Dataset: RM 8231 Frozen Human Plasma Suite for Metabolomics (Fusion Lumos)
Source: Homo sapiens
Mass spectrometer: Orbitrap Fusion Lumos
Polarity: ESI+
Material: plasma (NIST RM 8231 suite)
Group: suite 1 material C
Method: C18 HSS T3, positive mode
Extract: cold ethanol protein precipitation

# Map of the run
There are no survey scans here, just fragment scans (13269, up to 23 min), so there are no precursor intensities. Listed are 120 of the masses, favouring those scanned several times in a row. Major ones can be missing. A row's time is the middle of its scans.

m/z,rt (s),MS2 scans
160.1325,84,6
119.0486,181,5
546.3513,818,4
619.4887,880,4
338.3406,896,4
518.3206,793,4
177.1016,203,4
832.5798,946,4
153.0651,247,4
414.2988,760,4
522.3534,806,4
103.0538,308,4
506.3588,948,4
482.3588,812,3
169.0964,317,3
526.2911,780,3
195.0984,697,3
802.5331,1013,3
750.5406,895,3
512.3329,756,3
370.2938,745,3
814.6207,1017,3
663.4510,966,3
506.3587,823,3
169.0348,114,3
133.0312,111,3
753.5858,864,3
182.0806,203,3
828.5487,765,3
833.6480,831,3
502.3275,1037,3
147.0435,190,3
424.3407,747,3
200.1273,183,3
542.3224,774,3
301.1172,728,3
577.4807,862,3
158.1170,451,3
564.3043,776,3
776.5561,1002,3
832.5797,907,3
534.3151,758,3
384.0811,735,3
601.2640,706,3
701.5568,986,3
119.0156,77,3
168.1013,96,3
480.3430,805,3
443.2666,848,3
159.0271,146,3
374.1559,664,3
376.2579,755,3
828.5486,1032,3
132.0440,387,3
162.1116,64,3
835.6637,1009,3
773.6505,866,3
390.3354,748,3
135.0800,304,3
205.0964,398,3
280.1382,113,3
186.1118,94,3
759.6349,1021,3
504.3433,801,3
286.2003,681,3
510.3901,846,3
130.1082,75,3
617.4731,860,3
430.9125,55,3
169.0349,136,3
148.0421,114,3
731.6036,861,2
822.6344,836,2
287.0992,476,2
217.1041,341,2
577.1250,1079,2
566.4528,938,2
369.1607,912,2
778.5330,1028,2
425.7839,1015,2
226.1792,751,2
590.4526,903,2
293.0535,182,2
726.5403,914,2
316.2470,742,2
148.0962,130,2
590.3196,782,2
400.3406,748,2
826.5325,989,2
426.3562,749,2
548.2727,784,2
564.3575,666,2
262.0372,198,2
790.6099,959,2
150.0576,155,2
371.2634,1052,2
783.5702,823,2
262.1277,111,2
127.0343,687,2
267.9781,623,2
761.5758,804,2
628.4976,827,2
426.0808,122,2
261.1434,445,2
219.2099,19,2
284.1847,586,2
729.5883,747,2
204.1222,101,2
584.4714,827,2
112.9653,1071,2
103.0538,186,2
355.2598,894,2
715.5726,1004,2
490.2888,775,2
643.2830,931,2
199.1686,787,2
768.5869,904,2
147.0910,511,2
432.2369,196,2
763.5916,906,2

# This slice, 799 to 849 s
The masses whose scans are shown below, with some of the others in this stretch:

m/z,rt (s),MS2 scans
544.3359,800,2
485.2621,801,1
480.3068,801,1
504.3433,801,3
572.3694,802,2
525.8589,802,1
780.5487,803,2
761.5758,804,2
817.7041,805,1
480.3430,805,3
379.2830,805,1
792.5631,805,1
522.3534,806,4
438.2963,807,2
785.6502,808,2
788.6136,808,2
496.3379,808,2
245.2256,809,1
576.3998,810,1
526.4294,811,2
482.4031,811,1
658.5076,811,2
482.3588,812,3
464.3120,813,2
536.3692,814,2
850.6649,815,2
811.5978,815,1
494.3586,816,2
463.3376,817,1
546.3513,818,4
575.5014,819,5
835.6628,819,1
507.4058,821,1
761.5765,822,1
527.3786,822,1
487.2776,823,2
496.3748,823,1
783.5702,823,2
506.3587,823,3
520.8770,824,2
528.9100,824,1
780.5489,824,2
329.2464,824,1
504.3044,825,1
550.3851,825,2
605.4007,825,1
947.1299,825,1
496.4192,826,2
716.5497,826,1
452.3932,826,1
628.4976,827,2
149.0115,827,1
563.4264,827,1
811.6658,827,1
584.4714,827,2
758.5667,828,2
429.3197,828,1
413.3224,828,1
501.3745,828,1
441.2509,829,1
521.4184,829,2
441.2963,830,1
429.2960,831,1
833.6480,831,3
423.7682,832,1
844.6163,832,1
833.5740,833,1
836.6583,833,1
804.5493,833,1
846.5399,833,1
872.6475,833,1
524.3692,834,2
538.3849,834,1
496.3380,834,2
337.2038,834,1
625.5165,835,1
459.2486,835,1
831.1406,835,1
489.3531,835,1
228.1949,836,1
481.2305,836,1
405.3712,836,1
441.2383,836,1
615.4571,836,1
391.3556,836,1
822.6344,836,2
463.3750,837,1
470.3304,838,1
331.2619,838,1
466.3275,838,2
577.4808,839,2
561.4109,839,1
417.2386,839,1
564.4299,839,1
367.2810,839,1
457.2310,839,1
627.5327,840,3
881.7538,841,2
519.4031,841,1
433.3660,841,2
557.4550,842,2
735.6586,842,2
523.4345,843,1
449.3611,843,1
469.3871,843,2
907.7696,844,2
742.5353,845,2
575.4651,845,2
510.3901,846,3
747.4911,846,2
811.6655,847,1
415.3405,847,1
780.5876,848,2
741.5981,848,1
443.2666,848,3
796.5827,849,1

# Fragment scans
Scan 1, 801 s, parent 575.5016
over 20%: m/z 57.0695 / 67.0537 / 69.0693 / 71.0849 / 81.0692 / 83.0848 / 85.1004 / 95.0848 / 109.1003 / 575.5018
Likely formula C37H68O5 ([M+H-H2O]+, ion C37H67O4+). Confidence 0.95.
Peaks:
  575.5018 C37H67O4+ (precursor)
  109.1003 C8H13+
  95.0848 C7H11+
  85.1004 C6H13+
  83.0848 C6H11+
  81.0692 C6H9+
  71.0849 C5H11+
  69.0693 C5H9+
  67.0537 C5H7+
  57.0695 C4H9+

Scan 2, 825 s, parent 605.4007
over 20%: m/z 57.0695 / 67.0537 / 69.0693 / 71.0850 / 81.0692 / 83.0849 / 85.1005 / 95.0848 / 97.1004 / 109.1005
Tentative composition C30H62KO9+. This ion alone may not settle the call. Confidence 0.59.
Peaks:
  109.1005 C8H13+
  97.1004 C7H13+
  95.0848 C7H11+
  85.1005 C6H13+
  83.0849 C6H11+
  81.0692 C6H9+
  71.0850 C5H11+
  69.0693 C5H9+
  67.0537 C5H7+
  57.0695 C4H9+

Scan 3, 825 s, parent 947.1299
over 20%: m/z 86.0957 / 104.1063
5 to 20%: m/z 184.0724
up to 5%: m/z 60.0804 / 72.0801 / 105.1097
Small ions: 104.1063 C5H14NO+, 86.0957 C5H12N+. No formula scored well. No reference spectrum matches.

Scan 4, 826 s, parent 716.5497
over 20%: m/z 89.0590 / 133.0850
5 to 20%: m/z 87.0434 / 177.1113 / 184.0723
Likely formula C36H74O12 ([M+NH4]+, ion C36H78NO12+). Confidence 0.75.
Candidates for C36H74O12 [M+NH4]+, with the chance of each:
  CCCCCCCCCCCCCCOCCOCCOCCOCCOCCOCCOCCOCCOCCOCCOCCO (46%)
  something else (54%)
Peaks:
  177.1113 C8H17O4+
  133.0850 C6H13O3+
  89.0590 C4H9O2+
  87.0434 C4H7O2+

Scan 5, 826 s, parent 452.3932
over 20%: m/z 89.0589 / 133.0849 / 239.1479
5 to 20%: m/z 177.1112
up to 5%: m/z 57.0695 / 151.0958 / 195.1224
[M+NH4]+ of C24H50O6; probably CCCCCCCCCCCCCCOCCOCCOCCOCCOCCO or a near isomer. Confidence 0.75. Class: Organooxygen compounds.
Peaks:
  239.1479 C10H23O6+
  151.0958 C6H15O4+

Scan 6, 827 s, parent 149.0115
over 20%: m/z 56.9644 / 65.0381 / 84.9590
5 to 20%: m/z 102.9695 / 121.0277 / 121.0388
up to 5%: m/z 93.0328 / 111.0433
Likely calcium adduct ion: CaC3H9O4+. A better scan would help confirm this. Confidence 0.94.

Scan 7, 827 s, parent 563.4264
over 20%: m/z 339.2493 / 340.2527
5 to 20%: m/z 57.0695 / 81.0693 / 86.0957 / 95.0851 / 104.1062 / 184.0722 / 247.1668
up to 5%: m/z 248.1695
Tentative composition C32H60NaO6+. This ion alone may not settle the call. Some main peaks are unassigned, so the spectrum may be mixed.

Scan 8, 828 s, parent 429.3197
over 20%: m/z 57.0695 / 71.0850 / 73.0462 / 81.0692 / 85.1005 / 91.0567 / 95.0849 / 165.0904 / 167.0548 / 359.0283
Likely formula C24H44O6 ([M+H]+, ion C24H45O6+). Confidence 0.73.
Candidates for C24H44O6 [M+H]+, with the chance of each:
  Stearolac, CCCCCCCCCCCCCCCCCC(=O)OC(C)C(=O)OC(C)C(=O)O (36%)
  something else (64%)
Peaks:
  165.0904 C10H13O2+
  95.0849 C7H11+
  85.1005 C6H13+
  81.0692 C6H9+
  71.0850 C5H11+
  57.0695 C4H9+

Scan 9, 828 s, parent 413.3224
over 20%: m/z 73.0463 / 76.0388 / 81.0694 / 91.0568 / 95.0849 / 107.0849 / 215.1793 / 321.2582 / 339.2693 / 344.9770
Small ions: 107.0849 C8H11+, 95.0849 C7H11+, 81.0694 C6H9+, 76.0388 C2H6NO2+. No formula scored well. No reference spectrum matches.

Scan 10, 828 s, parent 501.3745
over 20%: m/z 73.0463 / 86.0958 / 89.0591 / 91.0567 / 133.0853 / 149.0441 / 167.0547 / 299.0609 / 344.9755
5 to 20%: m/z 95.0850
Small ions: 167.0547 C6H7N4O2+, 133.0853 C6H13O3+, 95.0850 C7H11+, 89.0591 C4H9O2+, 86.0958 C5H12N+. No formula scored well. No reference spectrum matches.

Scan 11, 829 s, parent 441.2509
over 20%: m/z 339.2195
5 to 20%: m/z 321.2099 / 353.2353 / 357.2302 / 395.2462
Candidate ion formulas, none certain: C20H43O6P2+, score 0.45; C21H37N4O4S+, score 0.09. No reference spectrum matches.

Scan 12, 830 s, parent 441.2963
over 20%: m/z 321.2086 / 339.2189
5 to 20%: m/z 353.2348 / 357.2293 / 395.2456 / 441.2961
Tentative composition C26H42NaO4+. A better scan would help confirm this. Some main peaks are unassigned, so the spectrum may be mixed.

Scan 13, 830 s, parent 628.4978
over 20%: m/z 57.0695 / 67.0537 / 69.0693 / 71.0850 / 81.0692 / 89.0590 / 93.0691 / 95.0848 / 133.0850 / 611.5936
Tentative composition C32H70NO10+. Confidence 0.58.
Candidates for C32H66O10 [M+NH4]+, with the chance of each:
  CCCCCCCCCCCCCCOCCOCCOCCOCCOCCOCCOCCOCCOCCO (39%)
  something else (61%)
Peaks:
  133.0850 C6H13O3+
  95.0848 C7H11+
  93.0691 C7H9+
  89.0590 C4H9O2+
  81.0692 C6H9+
  71.0850 C5H11+
  69.0693 C5H9+
  67.0537 C5H7+
  57.0695 C4H9+

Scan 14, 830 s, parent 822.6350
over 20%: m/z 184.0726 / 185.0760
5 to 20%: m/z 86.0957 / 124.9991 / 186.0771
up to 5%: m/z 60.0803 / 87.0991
Level 3: PC O-40:5 | C48H88NO7P | [M+H]+. Sum composition; the individual chains are not resolved.
Peaks:
  184.0726 C5H15NO4P+
  124.9991 C2H6O4P+
  86.0957 C5H12N+

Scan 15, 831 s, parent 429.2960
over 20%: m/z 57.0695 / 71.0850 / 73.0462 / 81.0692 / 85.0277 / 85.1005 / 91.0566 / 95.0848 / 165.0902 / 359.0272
Tentative composition C25H42NaO4+. The call may need more than this one scan. Confidence 0.54.
Peaks:
  165.0902 C10H13O2+
  95.0848 C7H11+
  85.1005 C6H13+
  85.0277 C4H5O2+
  81.0692 C6H9+
  71.0850 C5H11+
  57.0695 C4H9+

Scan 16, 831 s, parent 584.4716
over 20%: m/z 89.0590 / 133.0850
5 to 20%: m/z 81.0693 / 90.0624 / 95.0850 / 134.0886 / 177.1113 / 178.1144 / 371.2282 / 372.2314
[M+NH4]+ of C30H62O9; a weak lead is CCCCCCCCCCCCCCOCCOCCOCCOCCOCCOCCOCCOCCO or something close to it. Confidence 0.57.
Peaks:
  177.1113 C8H17O4+
  133.0850 C6H13O3+
  95.0850 C7H11+
  89.0590 C4H9O2+
  81.0693 C6H9+

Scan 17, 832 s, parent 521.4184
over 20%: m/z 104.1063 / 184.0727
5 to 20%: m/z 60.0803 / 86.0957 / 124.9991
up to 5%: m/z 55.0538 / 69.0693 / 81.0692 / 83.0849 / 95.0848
Small ions: 104.1063 C5H14NO+, 86.0957 C5H12N+, 60.0803 C3H10N+. No formula scored well. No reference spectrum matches.

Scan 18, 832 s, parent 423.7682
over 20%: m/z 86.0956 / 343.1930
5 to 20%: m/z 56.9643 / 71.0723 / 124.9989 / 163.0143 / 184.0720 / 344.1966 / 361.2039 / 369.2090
Small ions: 86.0956 C5H12N+. No formula scored well. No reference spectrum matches.

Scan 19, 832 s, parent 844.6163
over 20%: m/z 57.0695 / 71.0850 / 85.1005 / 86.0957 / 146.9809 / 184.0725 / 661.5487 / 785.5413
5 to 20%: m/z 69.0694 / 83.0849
Appears at about the same time as scan 14, and together they fit one molecule, C48H88NO7P, as [M+H]+ there and [M+Na]+ here. Probably PC O-40:5, C48H88NO7P, as [M+Na]+. This ion alone may not settle the call. Confidence 0.83.
Peaks:
  785.5413 C45H79NaO7P+
  146.9809 C2H5NaO4P+
  86.0957 C5H12N+
  85.1005 C6H13+
  83.0849 C6H11+
  71.0850 C5H11+
  69.0694 C5H9+
  57.0695 C4H9+

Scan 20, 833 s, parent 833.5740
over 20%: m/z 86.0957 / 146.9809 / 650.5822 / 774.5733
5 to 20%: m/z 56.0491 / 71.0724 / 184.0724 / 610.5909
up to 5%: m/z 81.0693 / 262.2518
Small ions: 86.0957 C5H12N+, 56.0491 C3H6N+. No formula scored well. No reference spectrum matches.

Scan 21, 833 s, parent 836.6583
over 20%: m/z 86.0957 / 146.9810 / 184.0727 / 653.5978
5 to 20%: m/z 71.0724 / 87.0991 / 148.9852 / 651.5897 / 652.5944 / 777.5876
Tentative composition C46H92N3NaO6P+. This ion alone may not settle the call. Confidence 0.78.
Peaks:
  146.9810 C2H5NaO4P+
  86.0957 C5H12N+

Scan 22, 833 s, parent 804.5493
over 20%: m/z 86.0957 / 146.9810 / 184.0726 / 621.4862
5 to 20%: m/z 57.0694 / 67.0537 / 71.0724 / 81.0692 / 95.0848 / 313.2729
Likely formula C44H80NO8P ([M+Na]+, ion C44H80NNaO8P+). Confidence 0.74.
Peaks:
  146.9810 C2H5NaO4P+
  95.0848 C7H11+
  86.0957 C5H12N+
  81.0692 C6H9+
  67.0537 C5H7+
  57.0694 C4H9+

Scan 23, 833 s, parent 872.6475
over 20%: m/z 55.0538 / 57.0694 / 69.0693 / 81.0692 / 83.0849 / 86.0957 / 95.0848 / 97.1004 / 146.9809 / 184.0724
Tentative composition C50H92NNaO7P+. This ion alone may not settle the call. Confidence 0.85.
Peaks:
  146.9809 C2H5NaO4P+
  97.1004 C7H13+
  95.0848 C7H11+
  86.0957 C5H12N+
  83.0849 C6H11+
  81.0692 C6H9+
  69.0693 C5H9+
  57.0694 C4H9+
  55.0538 C4H7+

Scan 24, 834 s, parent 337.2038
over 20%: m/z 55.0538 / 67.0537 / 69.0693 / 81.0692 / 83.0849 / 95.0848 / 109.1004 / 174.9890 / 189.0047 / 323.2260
Likely calcium adduct ion: CaC15H36NO2Cl+. Confidence 0.57.

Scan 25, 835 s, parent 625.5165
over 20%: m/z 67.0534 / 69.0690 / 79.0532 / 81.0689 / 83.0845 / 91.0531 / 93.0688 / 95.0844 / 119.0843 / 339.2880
Ion formula C41H69O4+; adduct and structure open. Confidence 0.99.
Peaks:
  119.0843 C9H11+
  95.0844 C7H11+
  93.0688 C7H9+
  91.0531 C7H7+
  83.0845 C6H11+
  81.0689 C6H9+
  79.0532 C6H7+
  69.0690 C5H9+
  67.0534 C5H7+

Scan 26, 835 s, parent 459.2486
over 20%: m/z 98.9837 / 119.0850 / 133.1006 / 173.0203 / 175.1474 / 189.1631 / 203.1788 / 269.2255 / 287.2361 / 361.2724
Ion formula C23H40O7P+; adduct and structure open. Confidence 0.93. Class: Glycerophospholipids.
Peaks:
  203.1788 C15H23+
  189.1631 C14H21+
  175.1474 C13H19+
  173.0203 C3H10O6P+
  133.1006 C10H13+
  119.0850 C9H11+
  98.9837 H4O4P+

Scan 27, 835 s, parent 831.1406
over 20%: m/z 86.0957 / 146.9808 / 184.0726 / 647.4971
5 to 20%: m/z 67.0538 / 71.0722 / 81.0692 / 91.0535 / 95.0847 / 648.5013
Small ions: 95.0847 C7H11+, 91.0535 C7H7+, 86.0957 C5H12N+, 81.0692 C6H9+, 67.0538 C5H7+. No formula scored well. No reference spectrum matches.

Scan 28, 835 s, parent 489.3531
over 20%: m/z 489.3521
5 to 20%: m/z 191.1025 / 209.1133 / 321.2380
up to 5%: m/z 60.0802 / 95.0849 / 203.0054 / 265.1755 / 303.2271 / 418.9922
Tentative composition C28H50NaO5+. Possibly formed in the source. Confidence 0.65.
Peaks:
  489.3521 C28H50NaO5+ (precursor)
  321.2380 C18H34NaO3+
  303.2271 C18H32NaO2+
  265.1755 C14H26NaO3+
  209.1133 C10H18NaO3+
  191.1025 C10H16NaO2+
  95.0849 C7H11+

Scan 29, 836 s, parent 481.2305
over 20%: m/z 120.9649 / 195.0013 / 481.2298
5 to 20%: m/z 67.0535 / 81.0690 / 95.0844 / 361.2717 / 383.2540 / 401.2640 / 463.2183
Probably LPA 20:4, C23H39O7P, as [M+Na]+. Confidence 0.84.
Peaks:
  481.2298 C23H39NaO7P+ (precursor)
  463.2183 C23H37NaO6P+
  401.2640 C23H38NaO4+
  383.2540 C23H36NaO3+
  195.0013 C3H9NaO6P+
  95.0844 C7H11+
  81.0690 C6H9+
  67.0535 C5H7+

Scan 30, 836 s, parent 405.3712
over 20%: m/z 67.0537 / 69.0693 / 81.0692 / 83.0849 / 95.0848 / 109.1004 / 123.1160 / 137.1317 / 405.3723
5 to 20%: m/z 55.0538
Candidate ion formulas, none certain: C27H49O2+, score 0.89. If C27H49O2+: peaks explained: 137.1317 C10H17+, 123.1160 C9H15+, 109.1004 C8H13+, 95.0848 C7H11+, 83.0849 C6H11+, 81.0692 C6H9+, 69.0693 C5H9+, 67.0537 C5H7+, 55.0538 C4H7+. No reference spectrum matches.

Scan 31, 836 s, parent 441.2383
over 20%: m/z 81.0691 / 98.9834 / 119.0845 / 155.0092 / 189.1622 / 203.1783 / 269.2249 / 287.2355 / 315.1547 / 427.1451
Tentatively the lipid LPA 20:4 (C23H39O7P, [M+H-H2O]+). This ion alone may not settle the call. Confidence 0.51.
Peaks:
  287.2355 C20H31O+
  269.2249 C20H29+
  203.1783 C15H23+
  189.1622 C14H21+
  155.0092 C3H8O5P+
  119.0845 C9H11+
  98.9834 H4O4P+
  81.0691 C6H9+

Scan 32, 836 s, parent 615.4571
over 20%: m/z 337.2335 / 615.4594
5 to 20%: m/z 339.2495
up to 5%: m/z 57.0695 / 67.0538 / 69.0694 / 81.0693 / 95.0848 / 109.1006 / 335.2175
Small ions: 109.1006 C8H13+, 95.0848 C7H11+, 81.0693 C6H9+, 67.0538 C5H7+. No formula scored well. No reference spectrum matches.

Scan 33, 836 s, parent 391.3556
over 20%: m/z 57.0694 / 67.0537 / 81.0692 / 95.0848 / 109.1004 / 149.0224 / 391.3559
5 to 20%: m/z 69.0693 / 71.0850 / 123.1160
Ion formula C26H47O2+; adduct and structure open. Confidence 0.98.
Peaks:
  391.3559 C26H47O2+ (precursor)
  123.1160 C9H15+
  109.1004 C8H13+
  95.0848 C7H11+
  81.0692 C6H9+
  71.0850 C5H11+
  69.0693 C5H9+
  67.0537 C5H7+
  57.0694 C4H9+

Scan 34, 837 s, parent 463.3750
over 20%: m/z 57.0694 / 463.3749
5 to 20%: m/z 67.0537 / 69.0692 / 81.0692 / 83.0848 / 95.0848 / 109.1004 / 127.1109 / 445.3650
Small ions: 127.1109 C8H15O+, 109.1004 C8H13+, 95.0848 C7H11+, 83.0848 C6H11+, 81.0692 C6H9+, 69.0692 C5H9+, 67.0537 C5H7+, 57.0694 C4H9+. No formula scored well. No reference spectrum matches.

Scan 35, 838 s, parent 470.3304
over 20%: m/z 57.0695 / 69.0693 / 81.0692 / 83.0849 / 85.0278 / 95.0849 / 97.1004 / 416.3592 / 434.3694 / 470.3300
Small ions: 97.1004 C7H13+, 95.0849 C7H11+, 85.0278 C4H5O2+, 83.0849 C6H11+, 81.0692 C6H9+, 69.0693 C5H9+, 57.0695 C4H9+. No formula scored well. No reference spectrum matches.

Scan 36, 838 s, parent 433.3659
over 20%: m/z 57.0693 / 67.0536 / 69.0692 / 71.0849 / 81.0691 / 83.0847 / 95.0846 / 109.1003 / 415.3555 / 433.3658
Ion formula C28H49O3+; adduct and structure open. Confidence 0.99.
Peaks:
  433.3658 C28H49O3+ (precursor)
  109.1003 C8H13+
  95.0846 C7H11+
  83.0847 C6H11+
  81.0691 C6H9+
  71.0849 C5H11+
  69.0692 C5H9+
  67.0536 C5H7+
  57.0693 C4H9+

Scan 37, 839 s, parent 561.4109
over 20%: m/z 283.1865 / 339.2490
Tentative composition C32H58NaO6+. A better scan would help confirm this. Confidence 0.74.
Peaks:
  339.2490 C18H36NaO4+
  283.1865 C14H28NaO4+

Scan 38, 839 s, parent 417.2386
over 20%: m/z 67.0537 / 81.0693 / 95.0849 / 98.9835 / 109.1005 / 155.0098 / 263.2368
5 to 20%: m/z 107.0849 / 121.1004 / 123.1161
Tentative composition C21H38O6P+. Confidence 0.64.
Candidates for C21H37O6P [M+H]+, with the chance of each:
  CPA(18:2(9Z,12Z)/0:0), CCCCCC=CCC=CCCCCCCCC(=O)OCC1COP(=O)(O)O1 (32%)
  something else (68%)
Peaks:
  155.0098 C3H8O5P+
  123.1161 C9H15+
  121.1004 C9H13+
  109.1005 C8H13+
  107.0849 C8H11+
  98.9835 H4O4P+
  95.0849 C7H11+
  81.0693 C6H9+
  67.0537 C5H7+

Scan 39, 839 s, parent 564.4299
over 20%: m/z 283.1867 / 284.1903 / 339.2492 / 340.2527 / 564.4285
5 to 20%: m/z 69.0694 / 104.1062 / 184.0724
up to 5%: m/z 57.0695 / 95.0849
Small ions: 104.1062 C5H14NO+, 69.0694 C5H9+. No formula scored well. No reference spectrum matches.

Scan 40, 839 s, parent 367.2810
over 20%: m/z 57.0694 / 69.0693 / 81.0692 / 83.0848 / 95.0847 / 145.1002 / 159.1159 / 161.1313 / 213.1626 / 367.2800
Small ions: 161.1313 C12H17+, 159.1159 C12H15+, 145.1002 C11H13+, 95.0847 C7H11+, 83.0848 C6H11+, 81.0692 C6H9+, 69.0693 C5H9+, 57.0694 C4H9+. No formula scored well. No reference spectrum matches.

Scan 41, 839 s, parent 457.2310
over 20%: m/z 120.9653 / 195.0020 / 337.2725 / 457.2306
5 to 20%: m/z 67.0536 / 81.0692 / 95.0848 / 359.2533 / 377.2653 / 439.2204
Ion formula C21H39NaO7P+; adduct and structure open.

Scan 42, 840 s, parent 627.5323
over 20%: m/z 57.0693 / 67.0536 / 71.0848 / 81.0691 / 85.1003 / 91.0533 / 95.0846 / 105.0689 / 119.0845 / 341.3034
Tentative composition C41H71O4+. Confidence 0.51.
Peaks:
  341.3034 C21H41O3+
  119.0845 C9H11+
  105.0689 C8H9+
  95.0846 C7H11+
  91.0533 C7H7+
  85.1003 C6H13+
  81.0691 C6H9+
  71.0848 C5H11+
  67.0536 C5H7+
  57.0693 C4H9+

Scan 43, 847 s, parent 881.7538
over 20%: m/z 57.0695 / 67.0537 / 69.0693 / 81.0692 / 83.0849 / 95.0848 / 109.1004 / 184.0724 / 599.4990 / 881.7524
Small ions: 109.1004 C8H13+, 95.0848 C7H11+, 83.0849 C6H11+, 81.0692 C6H9+, 69.0693 C5H9+, 67.0537 C5H7+, 57.0695 C4H9+. No formula scored well. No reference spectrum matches.

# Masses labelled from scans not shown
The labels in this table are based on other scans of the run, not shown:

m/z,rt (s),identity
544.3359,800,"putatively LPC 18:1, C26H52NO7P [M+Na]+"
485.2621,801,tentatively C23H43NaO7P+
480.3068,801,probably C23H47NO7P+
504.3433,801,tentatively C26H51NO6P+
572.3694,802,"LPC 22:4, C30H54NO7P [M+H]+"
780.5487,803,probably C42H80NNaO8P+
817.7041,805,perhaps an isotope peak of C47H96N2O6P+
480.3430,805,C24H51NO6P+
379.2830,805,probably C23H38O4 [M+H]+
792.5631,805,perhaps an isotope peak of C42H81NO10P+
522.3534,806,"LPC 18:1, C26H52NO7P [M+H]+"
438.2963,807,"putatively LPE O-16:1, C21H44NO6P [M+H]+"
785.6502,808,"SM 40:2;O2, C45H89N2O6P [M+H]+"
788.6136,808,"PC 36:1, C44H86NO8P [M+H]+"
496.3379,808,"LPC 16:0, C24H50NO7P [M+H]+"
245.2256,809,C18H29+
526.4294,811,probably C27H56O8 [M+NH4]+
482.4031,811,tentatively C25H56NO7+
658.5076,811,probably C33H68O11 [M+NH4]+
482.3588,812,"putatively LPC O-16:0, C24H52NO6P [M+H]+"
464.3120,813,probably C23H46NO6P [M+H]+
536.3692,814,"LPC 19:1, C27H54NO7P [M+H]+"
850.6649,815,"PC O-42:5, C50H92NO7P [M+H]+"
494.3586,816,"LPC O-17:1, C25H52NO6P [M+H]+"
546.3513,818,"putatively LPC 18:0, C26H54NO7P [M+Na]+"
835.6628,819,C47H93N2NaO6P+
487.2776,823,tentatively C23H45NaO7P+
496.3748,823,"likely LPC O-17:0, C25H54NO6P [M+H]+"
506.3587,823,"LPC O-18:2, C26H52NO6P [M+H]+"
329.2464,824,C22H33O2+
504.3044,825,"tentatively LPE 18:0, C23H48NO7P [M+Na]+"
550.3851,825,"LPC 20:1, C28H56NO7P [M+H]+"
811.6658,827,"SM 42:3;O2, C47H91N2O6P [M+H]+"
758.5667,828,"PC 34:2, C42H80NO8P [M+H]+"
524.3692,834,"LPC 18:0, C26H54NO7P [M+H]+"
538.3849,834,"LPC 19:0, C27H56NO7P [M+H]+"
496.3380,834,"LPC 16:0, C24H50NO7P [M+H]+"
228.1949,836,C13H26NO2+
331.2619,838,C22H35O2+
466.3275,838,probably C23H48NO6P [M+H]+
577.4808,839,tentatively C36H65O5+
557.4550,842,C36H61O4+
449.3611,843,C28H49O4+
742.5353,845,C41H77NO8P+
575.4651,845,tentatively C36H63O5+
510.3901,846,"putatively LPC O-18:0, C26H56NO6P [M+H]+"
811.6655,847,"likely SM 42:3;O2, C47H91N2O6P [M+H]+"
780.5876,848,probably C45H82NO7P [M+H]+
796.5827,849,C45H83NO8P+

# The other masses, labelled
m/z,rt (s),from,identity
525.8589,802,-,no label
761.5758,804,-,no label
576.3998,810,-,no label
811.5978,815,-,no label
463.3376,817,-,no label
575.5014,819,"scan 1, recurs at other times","probably C37H68O5 [M+H-H2O]+ (perhaps background, or a peak's tail)"
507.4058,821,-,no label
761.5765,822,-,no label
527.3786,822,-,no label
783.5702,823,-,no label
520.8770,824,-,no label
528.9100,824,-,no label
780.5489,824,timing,probably [M+Na]+ of the molecule that gives 758.5667 (PC 34:2)
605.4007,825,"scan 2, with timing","probably [M+K]+ of the molecule that gives 584.4714 (tentatively CCCCCCCCCCCCCCOCCOCCOCCOCCOCCOCCOCCOCCO or an isomer), usually a lab contaminant"
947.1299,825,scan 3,no label
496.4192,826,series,"likely a PEG-type polymer or detergent, one of a series with steps of C2H4O"
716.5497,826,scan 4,probably C36H74O12 [M+NH4]+
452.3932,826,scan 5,"likely CCCCCCCCCCCCCCOCCOCCOCCOCCOCCO or an isomer, C24H50O6 [M+NH4]+, usually a lab contaminant"
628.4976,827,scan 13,"tentatively C32H70NO10+, in a PEG-type series, so probably a contaminant"
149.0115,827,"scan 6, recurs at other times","probably a calcium adduct ion (perhaps background, or a peak's tail)"
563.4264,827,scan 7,tentatively C32H60NaO6+ (the spectrum may be mixed)
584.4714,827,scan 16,"tentatively CCCCCCCCCCCCCCOCCOCCOCCOCCOCCOCCOCCOCCO or an isomer, C30H62O9 [M+NH4]+, usually a lab contaminant"
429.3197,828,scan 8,probably C24H44O6 [M+H]+
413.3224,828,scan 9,no label
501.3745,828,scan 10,no label
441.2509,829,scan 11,no label
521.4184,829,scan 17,no label
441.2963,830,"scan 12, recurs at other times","tentatively C26H42NaO4+ (the spectrum may be mixed) (perhaps background, or a peak's tail)"
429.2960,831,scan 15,tentatively C25H42NaO4+
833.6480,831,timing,probably [M+Na]+ of the molecule that gives 811.6658 (SM 42:3;O2)
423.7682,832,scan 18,no label
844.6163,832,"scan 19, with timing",probably [M+Na]+ of the molecule that gives 822.6344 (PC O-40:5)
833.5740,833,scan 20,no label
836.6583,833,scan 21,tentatively C46H92N3NaO6P+
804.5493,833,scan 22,probably C44H80NO8P [M+Na]+
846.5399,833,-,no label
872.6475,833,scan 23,tentatively C50H92NNaO7P+
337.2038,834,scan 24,probably a calcium adduct ion
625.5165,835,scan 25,C41H69O4+
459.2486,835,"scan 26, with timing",probably [M+H]+ of the molecule that gives 481.2305 (likely LPA 20:4)
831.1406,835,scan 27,no label
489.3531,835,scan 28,tentatively C28H50NaO5+
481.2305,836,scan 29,"likely LPA 20:4, C23H39O7P [M+Na]+"
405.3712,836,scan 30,no label
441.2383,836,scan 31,"tentatively LPA 20:4, C23H39O7P [M+H-H2O]+"
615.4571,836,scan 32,no label
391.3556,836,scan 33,C26H47O2+
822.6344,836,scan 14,"PC O-40:5, C48H88NO7P [M+H]+"
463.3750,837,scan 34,no label
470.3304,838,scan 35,no label
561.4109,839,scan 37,tentatively C32H58NaO6+
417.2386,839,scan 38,tentatively C21H38O6P+
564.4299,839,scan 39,no label
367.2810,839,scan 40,no label
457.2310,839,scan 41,probably C21H39NaO7P+
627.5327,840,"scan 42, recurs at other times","tentatively C41H71O4+ (perhaps background, or a peak's tail)"
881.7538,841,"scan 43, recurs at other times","no label (perhaps background, or a peak's tail)"
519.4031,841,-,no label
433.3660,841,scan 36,C28H49O3+
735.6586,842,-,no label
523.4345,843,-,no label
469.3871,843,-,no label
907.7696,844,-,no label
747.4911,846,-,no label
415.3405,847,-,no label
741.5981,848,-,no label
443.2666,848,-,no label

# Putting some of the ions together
- At 827 s, 2 masses probably come from one molecule, SM 42:3;O2 (C47H91N2O6P): 811.6658 [M+H]+ and 833.6480 [M+Na]+.
- At 827 s, 2 masses probably come from one molecule, tentatively CCCCCCCCCCCCCCOCCOCCOCCOCCOCCOCCOCCOCCO or an isomer (C30H62O9), usually a lab contaminant: 584.4714 [M+NH4]+ and 605.4007 [M+K]+.
- At 828 s, 2 masses probably come from one molecule, PC 34:2 (C42H80NO8P): 758.5667 [M+H]+ and 780.5489 [M+Na]+.
- At 836 s, 2 masses probably come from one molecule, likely LPA 20:4 (C23H39O7P): 481.2305 [M+Na]+ and 459.2486 [M+H]+.
- At 836 s, 2 masses probably come from one molecule, PC O-40:5 (C48H88NO7P): 822.6344 [M+H]+ and 844.6163 [M+Na]+.